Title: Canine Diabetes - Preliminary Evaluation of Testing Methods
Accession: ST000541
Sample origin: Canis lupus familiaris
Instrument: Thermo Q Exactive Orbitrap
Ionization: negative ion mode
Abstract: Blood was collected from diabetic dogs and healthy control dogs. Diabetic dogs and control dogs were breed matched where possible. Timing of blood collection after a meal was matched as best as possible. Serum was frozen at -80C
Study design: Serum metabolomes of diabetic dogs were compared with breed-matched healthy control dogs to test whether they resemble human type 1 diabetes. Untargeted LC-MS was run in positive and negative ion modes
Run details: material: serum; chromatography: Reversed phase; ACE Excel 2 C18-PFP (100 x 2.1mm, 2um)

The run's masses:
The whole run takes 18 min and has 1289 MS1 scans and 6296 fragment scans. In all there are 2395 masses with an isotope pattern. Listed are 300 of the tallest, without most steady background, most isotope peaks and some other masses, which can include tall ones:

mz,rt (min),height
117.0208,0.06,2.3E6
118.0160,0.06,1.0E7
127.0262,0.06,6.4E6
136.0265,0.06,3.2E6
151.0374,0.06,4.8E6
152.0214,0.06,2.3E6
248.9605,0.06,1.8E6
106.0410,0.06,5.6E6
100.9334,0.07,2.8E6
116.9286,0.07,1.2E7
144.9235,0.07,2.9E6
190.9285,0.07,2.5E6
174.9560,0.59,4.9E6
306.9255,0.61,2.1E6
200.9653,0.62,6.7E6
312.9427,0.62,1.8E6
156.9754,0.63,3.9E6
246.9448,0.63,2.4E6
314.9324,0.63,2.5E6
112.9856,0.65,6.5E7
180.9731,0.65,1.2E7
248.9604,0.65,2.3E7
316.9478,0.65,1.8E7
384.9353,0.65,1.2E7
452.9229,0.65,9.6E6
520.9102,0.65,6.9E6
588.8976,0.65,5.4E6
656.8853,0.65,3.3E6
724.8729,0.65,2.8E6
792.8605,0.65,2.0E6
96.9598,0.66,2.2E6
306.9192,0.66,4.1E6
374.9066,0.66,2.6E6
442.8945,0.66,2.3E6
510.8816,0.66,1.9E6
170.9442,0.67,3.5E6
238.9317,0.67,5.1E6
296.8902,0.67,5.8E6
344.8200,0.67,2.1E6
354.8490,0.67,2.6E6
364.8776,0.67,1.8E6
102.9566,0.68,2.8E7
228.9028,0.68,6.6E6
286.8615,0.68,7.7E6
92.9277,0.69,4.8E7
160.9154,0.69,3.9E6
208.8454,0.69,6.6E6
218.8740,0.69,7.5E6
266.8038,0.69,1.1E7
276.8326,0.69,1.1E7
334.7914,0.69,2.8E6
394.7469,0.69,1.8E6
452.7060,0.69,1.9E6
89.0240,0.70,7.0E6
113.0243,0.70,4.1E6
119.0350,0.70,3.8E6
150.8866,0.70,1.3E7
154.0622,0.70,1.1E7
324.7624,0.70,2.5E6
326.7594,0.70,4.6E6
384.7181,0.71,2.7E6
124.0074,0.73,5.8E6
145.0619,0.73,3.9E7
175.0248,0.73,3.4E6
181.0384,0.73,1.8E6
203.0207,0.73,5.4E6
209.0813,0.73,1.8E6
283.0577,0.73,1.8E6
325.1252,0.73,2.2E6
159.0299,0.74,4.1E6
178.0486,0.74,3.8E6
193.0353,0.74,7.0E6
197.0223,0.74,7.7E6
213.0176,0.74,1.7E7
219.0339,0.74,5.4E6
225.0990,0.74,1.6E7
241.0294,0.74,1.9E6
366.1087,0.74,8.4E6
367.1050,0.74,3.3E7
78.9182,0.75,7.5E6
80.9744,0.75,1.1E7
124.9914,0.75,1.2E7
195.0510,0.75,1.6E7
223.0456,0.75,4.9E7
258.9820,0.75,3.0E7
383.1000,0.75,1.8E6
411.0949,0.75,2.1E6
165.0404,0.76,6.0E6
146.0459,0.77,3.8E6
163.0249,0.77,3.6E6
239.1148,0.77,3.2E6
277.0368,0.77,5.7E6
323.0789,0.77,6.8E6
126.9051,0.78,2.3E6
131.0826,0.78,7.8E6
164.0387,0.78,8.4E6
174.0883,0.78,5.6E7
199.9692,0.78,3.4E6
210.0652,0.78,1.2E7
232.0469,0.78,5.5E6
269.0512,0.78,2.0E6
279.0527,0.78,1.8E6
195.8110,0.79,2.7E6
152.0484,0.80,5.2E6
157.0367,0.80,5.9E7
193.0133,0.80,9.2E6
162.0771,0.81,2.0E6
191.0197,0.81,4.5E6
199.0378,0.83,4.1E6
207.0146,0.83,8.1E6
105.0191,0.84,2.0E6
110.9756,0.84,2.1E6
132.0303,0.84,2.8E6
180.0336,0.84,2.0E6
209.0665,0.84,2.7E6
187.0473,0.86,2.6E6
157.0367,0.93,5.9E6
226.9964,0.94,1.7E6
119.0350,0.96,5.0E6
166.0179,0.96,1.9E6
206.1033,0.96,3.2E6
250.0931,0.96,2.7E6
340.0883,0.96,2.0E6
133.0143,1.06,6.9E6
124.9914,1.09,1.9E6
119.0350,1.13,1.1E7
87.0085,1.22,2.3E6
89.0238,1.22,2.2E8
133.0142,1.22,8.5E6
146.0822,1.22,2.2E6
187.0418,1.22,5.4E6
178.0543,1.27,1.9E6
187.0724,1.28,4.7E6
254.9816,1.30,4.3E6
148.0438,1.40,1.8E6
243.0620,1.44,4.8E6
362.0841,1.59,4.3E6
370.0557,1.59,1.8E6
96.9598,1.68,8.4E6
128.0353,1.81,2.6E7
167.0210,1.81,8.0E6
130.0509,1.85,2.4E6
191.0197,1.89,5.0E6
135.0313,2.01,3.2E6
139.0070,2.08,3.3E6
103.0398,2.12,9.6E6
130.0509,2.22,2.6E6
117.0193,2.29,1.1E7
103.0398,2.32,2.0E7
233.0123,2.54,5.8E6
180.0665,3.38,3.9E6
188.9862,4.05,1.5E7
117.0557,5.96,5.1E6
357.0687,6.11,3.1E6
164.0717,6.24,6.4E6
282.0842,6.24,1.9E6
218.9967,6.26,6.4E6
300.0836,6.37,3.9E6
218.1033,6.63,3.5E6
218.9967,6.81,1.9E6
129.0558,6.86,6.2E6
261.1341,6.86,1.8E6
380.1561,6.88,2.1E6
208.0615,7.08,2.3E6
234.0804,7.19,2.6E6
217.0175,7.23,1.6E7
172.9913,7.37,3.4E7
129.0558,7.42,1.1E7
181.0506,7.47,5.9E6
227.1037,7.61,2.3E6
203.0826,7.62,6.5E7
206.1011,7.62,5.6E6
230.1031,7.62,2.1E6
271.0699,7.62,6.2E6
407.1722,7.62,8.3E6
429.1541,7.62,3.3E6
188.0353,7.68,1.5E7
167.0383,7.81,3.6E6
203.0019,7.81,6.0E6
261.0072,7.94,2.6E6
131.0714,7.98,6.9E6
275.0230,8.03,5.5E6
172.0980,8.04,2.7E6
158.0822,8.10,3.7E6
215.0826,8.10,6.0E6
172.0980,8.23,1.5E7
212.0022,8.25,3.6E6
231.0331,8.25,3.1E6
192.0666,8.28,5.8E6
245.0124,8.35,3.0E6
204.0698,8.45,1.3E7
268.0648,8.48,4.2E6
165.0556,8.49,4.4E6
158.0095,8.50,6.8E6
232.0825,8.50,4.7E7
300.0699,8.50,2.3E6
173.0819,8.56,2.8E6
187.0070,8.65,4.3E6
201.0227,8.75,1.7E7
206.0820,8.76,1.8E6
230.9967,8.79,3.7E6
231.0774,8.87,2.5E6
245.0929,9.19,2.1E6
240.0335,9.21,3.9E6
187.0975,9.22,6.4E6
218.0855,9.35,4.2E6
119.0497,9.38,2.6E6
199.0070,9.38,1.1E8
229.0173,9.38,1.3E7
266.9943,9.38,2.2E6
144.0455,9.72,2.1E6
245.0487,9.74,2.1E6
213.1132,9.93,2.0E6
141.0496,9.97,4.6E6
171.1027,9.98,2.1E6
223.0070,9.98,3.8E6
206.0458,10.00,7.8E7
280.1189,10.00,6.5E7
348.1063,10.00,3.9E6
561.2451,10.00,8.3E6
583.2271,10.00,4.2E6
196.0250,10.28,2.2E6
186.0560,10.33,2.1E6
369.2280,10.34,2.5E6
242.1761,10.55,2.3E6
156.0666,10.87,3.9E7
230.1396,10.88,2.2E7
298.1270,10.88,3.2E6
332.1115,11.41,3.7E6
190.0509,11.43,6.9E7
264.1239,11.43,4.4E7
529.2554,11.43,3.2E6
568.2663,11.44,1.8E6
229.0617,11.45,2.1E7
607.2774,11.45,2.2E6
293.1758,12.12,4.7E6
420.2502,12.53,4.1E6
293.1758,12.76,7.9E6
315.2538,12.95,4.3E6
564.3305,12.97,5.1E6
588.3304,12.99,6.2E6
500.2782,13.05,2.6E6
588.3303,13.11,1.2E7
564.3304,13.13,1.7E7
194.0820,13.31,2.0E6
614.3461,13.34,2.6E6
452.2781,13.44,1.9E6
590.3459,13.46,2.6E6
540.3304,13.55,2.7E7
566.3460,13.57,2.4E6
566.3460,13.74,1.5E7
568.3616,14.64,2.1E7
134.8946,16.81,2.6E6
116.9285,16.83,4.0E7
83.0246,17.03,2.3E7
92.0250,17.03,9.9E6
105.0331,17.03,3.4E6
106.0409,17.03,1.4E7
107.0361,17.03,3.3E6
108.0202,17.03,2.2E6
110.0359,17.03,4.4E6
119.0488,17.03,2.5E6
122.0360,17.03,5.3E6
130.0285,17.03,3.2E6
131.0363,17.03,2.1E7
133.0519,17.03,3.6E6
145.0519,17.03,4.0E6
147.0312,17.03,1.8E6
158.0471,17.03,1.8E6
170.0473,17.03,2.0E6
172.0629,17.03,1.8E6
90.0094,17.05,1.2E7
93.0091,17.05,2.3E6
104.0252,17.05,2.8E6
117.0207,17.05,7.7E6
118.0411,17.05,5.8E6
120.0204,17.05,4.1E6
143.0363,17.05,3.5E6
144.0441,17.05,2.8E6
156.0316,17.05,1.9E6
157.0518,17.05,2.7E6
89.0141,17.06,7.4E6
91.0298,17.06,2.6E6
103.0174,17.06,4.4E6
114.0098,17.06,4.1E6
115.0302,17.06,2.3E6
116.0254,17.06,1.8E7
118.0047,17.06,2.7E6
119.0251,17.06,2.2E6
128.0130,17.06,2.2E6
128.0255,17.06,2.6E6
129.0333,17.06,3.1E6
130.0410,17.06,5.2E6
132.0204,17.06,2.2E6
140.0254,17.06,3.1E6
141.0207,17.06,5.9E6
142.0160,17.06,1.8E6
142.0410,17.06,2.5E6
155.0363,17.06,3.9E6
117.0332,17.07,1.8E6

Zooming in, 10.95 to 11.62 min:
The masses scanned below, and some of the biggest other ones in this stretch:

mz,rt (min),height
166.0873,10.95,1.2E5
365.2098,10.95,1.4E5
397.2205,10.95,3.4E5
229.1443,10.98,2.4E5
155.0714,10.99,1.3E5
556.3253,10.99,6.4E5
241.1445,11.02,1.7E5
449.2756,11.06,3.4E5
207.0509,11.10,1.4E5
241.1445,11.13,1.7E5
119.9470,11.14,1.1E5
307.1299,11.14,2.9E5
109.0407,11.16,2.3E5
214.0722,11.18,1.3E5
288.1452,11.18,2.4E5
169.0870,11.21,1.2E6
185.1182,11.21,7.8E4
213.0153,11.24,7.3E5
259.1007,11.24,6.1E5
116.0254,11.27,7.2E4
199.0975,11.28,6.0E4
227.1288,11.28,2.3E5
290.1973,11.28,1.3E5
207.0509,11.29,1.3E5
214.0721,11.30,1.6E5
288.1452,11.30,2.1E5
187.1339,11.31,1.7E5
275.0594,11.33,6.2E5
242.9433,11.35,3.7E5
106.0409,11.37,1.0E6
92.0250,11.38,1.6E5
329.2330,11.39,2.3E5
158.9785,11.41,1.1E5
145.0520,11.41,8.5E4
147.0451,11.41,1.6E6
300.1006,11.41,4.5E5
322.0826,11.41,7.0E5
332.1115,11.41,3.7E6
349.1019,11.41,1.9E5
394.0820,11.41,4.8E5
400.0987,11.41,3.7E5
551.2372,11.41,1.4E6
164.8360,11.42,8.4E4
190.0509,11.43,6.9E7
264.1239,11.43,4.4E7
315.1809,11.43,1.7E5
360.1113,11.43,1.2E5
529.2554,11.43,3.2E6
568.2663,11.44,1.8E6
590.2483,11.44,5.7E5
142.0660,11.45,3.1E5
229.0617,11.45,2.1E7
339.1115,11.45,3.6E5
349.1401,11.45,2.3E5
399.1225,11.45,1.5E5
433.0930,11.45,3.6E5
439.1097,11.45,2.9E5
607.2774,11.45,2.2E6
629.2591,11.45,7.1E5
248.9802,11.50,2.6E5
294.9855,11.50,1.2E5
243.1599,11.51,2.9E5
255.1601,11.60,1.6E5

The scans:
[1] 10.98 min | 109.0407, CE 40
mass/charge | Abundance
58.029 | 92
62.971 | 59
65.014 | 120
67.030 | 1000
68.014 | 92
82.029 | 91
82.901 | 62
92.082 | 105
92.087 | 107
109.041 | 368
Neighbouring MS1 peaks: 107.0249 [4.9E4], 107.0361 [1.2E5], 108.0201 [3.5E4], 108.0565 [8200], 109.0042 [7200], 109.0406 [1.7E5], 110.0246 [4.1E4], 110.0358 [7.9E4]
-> C5H5N2O-; most likely C5H6N2O as [M-H]-. No structure assigned. (p = 0.98).
Peaks:
- m/z 109.041 C5H5N2O- precursor
- m/z 82.029 C4H4NO- (HCN lost)
- m/z 68.014 C3H2NO- (C2H3N lost)
- m/z 67.030 C3H3N2- (C2H2O lost)
- m/z 65.014 C3HN2- (C2H4O lost)
Possible structures for C5H6N2O [M-H]- (probability):
- N-[(Z)-2-cyanoethenyl]acetamide, CC(=O)NC=CC#N: 43%
- N-(1-cyanoethenyl)acetamide, C=C(C#N)NC(C)=O: 8%
- other: 49%

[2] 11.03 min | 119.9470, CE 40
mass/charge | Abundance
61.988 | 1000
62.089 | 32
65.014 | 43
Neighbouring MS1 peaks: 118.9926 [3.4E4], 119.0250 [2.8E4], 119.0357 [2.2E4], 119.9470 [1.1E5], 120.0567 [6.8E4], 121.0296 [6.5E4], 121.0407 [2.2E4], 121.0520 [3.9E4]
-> Likely inorganic or metal-containing ion. (p = 0.65)

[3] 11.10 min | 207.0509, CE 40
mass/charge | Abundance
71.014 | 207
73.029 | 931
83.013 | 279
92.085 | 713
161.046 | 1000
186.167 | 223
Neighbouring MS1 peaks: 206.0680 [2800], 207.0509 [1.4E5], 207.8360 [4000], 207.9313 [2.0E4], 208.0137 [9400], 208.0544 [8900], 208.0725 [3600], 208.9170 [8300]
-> The ion is C7H11O7-. (p = 1.00).
Peaks:
- m/z 161.046 C6H9O5- (CH2O2 lost)
- m/z 83.013 C4H3O2-
- m/z 73.029 C3H5O2-
- m/z 71.014 C3H3O2-

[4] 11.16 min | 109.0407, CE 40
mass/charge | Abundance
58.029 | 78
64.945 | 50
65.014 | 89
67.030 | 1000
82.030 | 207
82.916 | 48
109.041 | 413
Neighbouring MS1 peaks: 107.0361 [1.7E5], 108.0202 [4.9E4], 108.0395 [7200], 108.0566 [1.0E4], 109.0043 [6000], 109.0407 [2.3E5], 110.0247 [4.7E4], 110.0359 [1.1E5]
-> C5H5N2O-; most likely C5H6N2O as [M-H]-. No structure assigned. (p = 0.98).
Peaks:
- m/z 109.041 C5H5N2O- precursor
- m/z 82.030 C4H4NO- (HCN lost)
- m/z 67.030 C3H3N2- (C2H2O lost)
- m/z 65.014 C3HN2- (C2H4O lost)
Possible structures for C5H6N2O [M-H]- (probability):
- N-[(Z)-2-cyanoethenyl]acetamide, CC(=O)NC=CC#N: 31%
- N-(1-cyanoethenyl)acetamide, C=C(C#N)NC(C)=O: 12%
- 1-Acetylimidazole, CC(=O)n1ccnc1: 4%
- other: 53%

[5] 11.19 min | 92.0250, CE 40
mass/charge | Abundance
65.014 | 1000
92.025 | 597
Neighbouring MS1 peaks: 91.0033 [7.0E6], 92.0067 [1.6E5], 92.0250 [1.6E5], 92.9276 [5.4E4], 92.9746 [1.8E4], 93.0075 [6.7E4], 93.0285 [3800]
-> C4H2N3-; most likely C4H3N3 as [M-H]-. No structure assigned. (p = 0.97).
Peaks:
- m/z 92.025 C4H2N3- precursor
- m/z 65.014 C3HN2- (HCN lost)

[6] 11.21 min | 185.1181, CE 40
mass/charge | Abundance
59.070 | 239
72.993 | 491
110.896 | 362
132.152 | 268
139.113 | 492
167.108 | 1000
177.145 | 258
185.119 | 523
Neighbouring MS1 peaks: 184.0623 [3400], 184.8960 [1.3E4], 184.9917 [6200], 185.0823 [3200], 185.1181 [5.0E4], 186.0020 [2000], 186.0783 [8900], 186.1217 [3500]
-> The ion is C10H17O3-. (p = 1.00).
Peaks:
- m/z 185.119 C10H17O3- precursor
- m/z 167.108 C10H15O2- (H2O lost)
- m/z 139.113 C9H15O- (CH2O2 lost)
- m/z 72.993 C2HO3-

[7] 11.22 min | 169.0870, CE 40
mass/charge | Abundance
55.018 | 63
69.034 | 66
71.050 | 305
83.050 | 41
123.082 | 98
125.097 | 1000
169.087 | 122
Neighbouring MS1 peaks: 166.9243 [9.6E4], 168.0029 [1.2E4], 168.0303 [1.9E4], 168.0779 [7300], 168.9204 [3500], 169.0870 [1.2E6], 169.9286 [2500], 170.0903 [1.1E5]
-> The ion is C9H13O3-. Another ion of the same compound would help confirm this. (p = 0.98).
Peaks:
- m/z 169.087 C9H13O3- precursor
- m/z 125.097 C8H13O- (CO2 lost)
- m/z 123.082 C8H11O- (CH2O2 lost)
- m/z 83.050 C5H7O- (C4H6O2 lost)
- m/z 71.050 C4H7O- (C5H6O2 lost)
- m/z 69.034 C4H5O-
- m/z 55.018 C3H3O-

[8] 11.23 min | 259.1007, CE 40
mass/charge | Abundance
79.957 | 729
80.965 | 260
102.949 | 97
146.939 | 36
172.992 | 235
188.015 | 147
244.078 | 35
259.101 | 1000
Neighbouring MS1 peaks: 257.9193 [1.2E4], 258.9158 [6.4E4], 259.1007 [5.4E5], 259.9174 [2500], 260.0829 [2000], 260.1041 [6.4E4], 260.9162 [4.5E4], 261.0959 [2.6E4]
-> C12H19O4S-; most likely C12H20O4S as [M-H]-. No structure assigned. (p = 0.74).
Peaks:
- m/z 259.101 C12H19O4S- precursor
- m/z 188.015 C7H8O4S-•
- m/z 172.992 C6H5O4S- (C6H14 lost)
- m/z 80.965 HO3S-
Possible structures for C12H20O4S [M-H]- (probability):
- drilodefensin 1, CCCCCCc1oc(CC)cc1S(=O)(=O)O: 16%
- other: 84%

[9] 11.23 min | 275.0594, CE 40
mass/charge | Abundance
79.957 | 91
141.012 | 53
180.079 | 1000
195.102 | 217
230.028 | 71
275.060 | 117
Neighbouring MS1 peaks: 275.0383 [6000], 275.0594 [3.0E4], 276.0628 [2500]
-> C11H15O6S-; most likely C11H16O6S as [M-H]-. No structure assigned. (p = 1.00). Likely class: Organic sulfuric acids and derivatives.
Peaks:
- m/z 275.060 C11H15O6S- precursor
- m/z 195.102 C11H15O3- (SO3 lost)
- m/z 180.079 C10H12O3-•

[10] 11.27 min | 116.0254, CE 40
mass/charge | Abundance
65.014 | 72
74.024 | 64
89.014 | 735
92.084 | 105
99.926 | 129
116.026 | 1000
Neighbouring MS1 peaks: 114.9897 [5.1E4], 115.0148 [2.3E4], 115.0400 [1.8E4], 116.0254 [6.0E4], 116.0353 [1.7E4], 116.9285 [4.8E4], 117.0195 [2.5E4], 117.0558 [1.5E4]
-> C6H2N3-; most likely C6H3N3 as [M-H]-. No structure assigned. (p = 0.98).
Possible structures for C6H3N3 [M-H]- (probability):
- prop-1-ene-1,1,3-tricarbonitrile, N#CCC=C(C#N)C#N: 10%
- 1H-pyrrole-3,4-dicarbonitrile, N#Cc1c[nH]cc1C#N: 4%
- 1H-pyrrole-2,3-dicarbonitrile, N#Cc1cc[nH]c1C#N: 3%
- other: 83%

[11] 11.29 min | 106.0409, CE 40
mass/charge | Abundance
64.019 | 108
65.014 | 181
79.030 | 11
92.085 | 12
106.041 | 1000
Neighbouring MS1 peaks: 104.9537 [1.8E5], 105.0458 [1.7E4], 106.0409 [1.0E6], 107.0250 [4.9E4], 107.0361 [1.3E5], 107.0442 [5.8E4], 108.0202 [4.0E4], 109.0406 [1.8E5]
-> C5H4N3-; most likely C5H5N3 as [M-H]-. No structure assigned. (p = 0.98).
Peaks:
- m/z 106.041 C5H4N3- precursor
- m/z 79.030 C4H3N2- (HCN lost)
- m/z 65.014 C3HN2- (C2H3N lost)
- m/z 64.019 C4H2N- (CH2N2 lost)
Possible structures for C5H5N3 [M-H]- (probability):
- 2-(1-aminoethylidene)propanedinitrile, CC(N)=C(C#N)C#N: 6%
- CC(CC#N)=NC#N (in silico): 5%
- other: 89%

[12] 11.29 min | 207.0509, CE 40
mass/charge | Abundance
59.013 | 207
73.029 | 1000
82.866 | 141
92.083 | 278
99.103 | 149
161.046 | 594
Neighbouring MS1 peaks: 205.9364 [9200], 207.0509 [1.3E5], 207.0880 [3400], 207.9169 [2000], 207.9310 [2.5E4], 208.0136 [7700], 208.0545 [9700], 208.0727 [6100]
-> The ion is C7H11O7-. (p = 1.00).
Peaks:
- m/z 161.046 C6H9O5- (CH2O2 lost)
- m/z 73.029 C3H5O2-
- m/z 59.013 C2H3O2-

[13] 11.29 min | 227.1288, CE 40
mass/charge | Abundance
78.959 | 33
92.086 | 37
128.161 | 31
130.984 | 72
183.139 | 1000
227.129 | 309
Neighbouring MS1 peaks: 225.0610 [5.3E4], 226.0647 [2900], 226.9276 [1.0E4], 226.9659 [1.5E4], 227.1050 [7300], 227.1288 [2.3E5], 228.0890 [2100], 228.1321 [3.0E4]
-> C12H19O4-; most likely C12H20O4 as [M-H]-. No structure assigned. (p = 0.99).
Peaks:
- m/z 227.129 C12H19O4- precursor
- m/z 183.139 C11H19O2- (CO2 lost)

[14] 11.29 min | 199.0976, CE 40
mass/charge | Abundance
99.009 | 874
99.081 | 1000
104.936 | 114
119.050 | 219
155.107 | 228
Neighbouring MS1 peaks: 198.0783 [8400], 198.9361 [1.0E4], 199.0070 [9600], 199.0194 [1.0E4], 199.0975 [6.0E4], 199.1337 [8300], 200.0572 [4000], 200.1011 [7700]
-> The ion is C10H15O4-. (p = 1.00).
Peaks:
- m/z 155.107 C9H15O2- (CO2 lost)
- m/z 119.050 C8H7O-
- m/z 99.081 C6H11O-
- m/z 99.009 C4H3O3-

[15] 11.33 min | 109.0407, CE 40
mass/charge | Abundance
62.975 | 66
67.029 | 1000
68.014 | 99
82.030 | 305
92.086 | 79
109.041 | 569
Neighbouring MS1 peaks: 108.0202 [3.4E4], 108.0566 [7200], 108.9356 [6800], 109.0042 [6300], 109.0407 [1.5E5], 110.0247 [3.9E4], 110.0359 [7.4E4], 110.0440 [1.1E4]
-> C5H5N2O-; most likely C5H6N2O as [M-H]-. No structure assigned. (p = 0.98).
Peaks:
- m/z 109.041 C5H5N2O- precursor
- m/z 82.030 C4H4NO- (HCN lost)
- m/z 68.014 C3H2NO- (C2H3N lost)
- m/z 67.029 C3H3N2- (C2H2O lost)
Possible structures for C5H6N2O [M-H]- (probability):
- N-[(Z)-2-cyanoethenyl]acetamide, CC(=O)NC=CC#N: 43%
- N-(1-cyanoethenyl)acetamide, C=C(C#N)NC(C)=O: 8%
- other: 49%

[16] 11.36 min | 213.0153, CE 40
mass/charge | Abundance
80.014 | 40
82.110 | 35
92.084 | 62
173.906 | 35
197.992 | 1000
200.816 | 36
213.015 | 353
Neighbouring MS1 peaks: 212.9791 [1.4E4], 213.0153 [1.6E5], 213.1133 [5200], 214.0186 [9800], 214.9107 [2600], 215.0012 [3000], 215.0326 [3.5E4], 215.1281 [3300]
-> C7H5N2O6-; most likely C7H6N2O6 as [M-H]-. No structure assigned. (p = 0.90).
Peaks:
- m/z 213.015 C7H5N2O6- precursor
- m/z 80.014 C4H2NO-

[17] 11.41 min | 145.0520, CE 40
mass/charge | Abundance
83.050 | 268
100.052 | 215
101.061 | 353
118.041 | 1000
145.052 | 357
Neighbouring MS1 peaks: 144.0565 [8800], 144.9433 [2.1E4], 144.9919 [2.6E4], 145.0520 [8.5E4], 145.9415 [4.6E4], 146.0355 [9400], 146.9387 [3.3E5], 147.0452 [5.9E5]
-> C7H5N4-; most likely C7H6N4 as [M-H]-. No structure assigned. This scan alone may not settle the call. (p = 0.83).
Peaks:
- m/z 145.052 C7H5N4- precursor
- m/z 118.041 C6H4N3- (HCN lost)

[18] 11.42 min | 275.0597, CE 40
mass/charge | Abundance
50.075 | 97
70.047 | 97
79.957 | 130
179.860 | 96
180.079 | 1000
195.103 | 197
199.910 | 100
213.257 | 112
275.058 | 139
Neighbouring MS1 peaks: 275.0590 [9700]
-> C11H15O6S-; most likely C11H16O6S as [M-H]-. No structure assigned. (p = 0.97).
Peaks:
- m/z 275.058 C11H15O6S- precursor
- m/z 195.103 C11H15O3- (SO3 lost)
- m/z 180.079 C10H12O3-•

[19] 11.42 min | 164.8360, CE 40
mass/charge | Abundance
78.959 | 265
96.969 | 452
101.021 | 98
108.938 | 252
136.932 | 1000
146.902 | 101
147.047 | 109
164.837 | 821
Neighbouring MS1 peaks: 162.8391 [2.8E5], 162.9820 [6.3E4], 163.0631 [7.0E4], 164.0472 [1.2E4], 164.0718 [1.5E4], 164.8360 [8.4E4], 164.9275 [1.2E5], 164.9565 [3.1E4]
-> Likely inorganic or metal-containing ion. (p = 0.80) The spectrum may be mixed.

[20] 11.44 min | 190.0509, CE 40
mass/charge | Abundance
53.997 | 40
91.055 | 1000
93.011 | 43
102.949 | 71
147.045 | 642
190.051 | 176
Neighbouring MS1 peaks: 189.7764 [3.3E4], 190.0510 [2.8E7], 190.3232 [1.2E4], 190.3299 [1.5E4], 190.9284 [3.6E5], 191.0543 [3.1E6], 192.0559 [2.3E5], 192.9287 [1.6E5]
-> The ion is C10H8NO3-. (p = 0.99).
Peaks:
- m/z 190.051 C10H8NO3- precursor
- m/z 147.045 C9H7O2- (HNCO lost)
- m/z 91.055 C7H7- (C3HNO3 lost)

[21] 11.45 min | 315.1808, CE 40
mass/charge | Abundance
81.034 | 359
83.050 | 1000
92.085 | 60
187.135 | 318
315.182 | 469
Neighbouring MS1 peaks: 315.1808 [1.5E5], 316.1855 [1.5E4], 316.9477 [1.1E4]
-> C16H27O6-; most likely C16H28O6 as [M-H]-. No structure assigned. (p = 1.00). Likely class: Fatty Acyls.
Peaks:
- m/z 315.182 C16H27O6- precursor
- m/z 187.135 C10H19O3-
- m/z 83.050 C5H7O-
- m/z 81.034 C5H5O-
Possible structures for C16H28O6 [M-H]- (probability):
- O=C(O)CCCCCCCCCOC(=O)CCCCC(=O)O (in silico): 16%
- other: 84%

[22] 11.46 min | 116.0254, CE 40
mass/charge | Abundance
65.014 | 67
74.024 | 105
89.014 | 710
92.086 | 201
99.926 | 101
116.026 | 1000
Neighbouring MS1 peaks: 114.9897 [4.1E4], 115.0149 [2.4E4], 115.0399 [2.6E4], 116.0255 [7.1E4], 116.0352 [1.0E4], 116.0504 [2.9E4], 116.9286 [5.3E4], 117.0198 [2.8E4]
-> C6H2N3-; most likely C6H3N3 as [M-H]-. No structure assigned. (p = 0.97).
Possible structures for C6H3N3 [M-H]- (probability):
- prop-1-ene-1,1,3-tricarbonitrile, N#CCC=C(C#N)C#N: 10%
- 1H-pyrrole-3,4-dicarbonitrile, N#Cc1c[nH]cc1C#N: 4%
- 1H-pyrrole-2,3-dicarbonitrile, N#Cc1cc[nH]c1C#N: 3%
- other: 83%

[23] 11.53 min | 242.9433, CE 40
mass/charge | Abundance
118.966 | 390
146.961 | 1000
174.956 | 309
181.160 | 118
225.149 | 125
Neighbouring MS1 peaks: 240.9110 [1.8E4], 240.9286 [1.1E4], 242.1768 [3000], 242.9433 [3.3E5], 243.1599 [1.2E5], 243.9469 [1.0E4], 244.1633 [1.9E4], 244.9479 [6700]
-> Likely inorganic or metal-containing ion. This scan alone may not settle the call. (p = 0.78)

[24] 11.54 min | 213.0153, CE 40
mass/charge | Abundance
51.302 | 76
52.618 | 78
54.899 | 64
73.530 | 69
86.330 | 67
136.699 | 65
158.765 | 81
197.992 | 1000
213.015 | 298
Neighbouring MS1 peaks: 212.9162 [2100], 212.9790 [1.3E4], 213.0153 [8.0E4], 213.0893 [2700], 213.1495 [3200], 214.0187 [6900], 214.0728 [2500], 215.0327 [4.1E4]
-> C7H5N2O6-; most likely C7H6N2O6 as [M-H]-. No structure assigned. This scan alone may not settle the call. (p = 0.84).
Possible structures for C7H6N2O6 [M-H]- (probability):
- COc1cc([N+](=O)[O-])c(O)cc1[N+](=O)[O-] (in silico): 6%
- 2-Methoxy-4,6-dinitrophenol, COc1cc([N+](=O)[O-])cc([N+](=O)[O-])c1O: 5%
- 3,5-dinitroguaiacol, COc1c(O)cc([N+](=O)[O-])cc1[N+](=O)[O-]: 3%
- other: 86%

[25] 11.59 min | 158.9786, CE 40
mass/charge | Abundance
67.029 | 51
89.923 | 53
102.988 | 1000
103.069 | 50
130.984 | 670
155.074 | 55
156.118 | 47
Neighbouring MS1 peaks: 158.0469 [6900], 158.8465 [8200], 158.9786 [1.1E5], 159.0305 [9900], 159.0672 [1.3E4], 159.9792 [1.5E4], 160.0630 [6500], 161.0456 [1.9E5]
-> Probably not a sample metabolite as such: magnesium adduct ion, MgC3H3O6-. This scan alone may not settle the call. (p = 0.84)

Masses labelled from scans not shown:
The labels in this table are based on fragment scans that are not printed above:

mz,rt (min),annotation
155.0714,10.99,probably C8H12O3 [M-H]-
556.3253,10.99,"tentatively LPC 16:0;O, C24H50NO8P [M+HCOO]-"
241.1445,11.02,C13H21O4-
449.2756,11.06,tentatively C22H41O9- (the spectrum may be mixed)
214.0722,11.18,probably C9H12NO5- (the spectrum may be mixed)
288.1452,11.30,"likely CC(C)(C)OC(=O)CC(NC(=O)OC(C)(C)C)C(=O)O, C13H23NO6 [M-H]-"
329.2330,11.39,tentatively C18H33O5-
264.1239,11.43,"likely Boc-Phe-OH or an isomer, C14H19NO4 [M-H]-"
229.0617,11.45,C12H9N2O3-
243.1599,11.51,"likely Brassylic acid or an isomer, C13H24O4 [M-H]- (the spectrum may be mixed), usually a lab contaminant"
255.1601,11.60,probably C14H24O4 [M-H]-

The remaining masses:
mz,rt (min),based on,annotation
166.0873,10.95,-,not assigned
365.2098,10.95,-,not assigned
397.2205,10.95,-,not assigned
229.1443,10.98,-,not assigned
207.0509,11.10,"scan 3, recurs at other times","C7H11O7- (perhaps background, or a peak's tail)"
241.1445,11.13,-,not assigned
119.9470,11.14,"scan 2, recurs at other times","probably an inorganic or metal-containing ion (perhaps background, or a peak's tail)"
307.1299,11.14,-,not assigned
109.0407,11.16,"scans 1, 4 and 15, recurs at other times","probably C5H6N2O [M-H]- (perhaps background, or a peak's tail)"
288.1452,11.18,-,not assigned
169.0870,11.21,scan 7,probably C9H13O3-
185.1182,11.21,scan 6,C10H17O3-
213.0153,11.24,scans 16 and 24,probably C7H6N2O6 [M-H]-
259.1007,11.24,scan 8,probably C12H20O4S [M-H]-
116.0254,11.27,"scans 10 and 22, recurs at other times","probably C6H3N3 [M-H]- (perhaps background, or a peak's tail)"
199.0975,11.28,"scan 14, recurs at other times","C10H15O4- (perhaps background, or a peak's tail)"
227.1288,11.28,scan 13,probably C12H20O4 [M-H]-
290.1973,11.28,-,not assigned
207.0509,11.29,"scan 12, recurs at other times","C7H11O7- (perhaps background, or a peak's tail)"
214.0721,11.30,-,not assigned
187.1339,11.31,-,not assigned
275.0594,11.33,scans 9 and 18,probably C11H16O6S [M-H]-
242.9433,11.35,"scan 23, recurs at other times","probably an inorganic or metal-containing ion (perhaps background, or a peak's tail)"
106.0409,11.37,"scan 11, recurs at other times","probably C5H5N3 [M-H]- (perhaps background, or a peak's tail)"
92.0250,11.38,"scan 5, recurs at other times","probably C4H3N3 [M-H]- (perhaps background, or a peak's tail)"
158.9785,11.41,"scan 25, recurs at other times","probably a magnesium adduct ion (perhaps background, or a peak's tail)"
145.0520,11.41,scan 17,probably C7H6N4 [M-H]-
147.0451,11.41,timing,probably an in-source fragment of the molecule that gives 190.0509 (C10H8NO3-)
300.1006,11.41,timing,probably [M+Cl]- of the molecule that gives 264.1239 (likely Boc-Phe-OH or an isomer)
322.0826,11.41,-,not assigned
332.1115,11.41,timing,probably [M-H+HCOONa]- of the molecule that gives 264.1239 (likely Boc-Phe-OH or an isomer)
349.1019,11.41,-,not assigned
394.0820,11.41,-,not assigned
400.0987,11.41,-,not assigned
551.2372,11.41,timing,probably [2M+Na-2H]- of the molecule that gives 264.1239 (likely Boc-Phe-OH or an isomer)
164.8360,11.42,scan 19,probably an inorganic or metal-containing ion
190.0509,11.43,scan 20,C10H8NO3-
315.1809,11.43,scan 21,probably C16H28O6 [M-H]-
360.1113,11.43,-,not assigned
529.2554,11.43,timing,probably [2M-H]- of the molecule that gives 264.1239 (likely Boc-Phe-OH or an isomer)
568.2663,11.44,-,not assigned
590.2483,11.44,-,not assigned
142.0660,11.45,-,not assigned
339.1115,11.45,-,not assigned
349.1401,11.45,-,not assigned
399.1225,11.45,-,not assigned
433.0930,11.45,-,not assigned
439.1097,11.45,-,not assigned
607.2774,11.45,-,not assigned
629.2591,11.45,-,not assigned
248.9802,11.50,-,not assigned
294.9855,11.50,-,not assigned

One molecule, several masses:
- At 11.43 min, 5 masses probably come from one molecule, likely Boc-Phe-OH or an isomer (C14H19NO4): 264.1239 [M-H]-, 300.1006 [M+Cl]-, 332.1115 [M-H+HCOONa]-, 529.2554 [2M-H]- and 551.2372 [2M+Na-2H]-.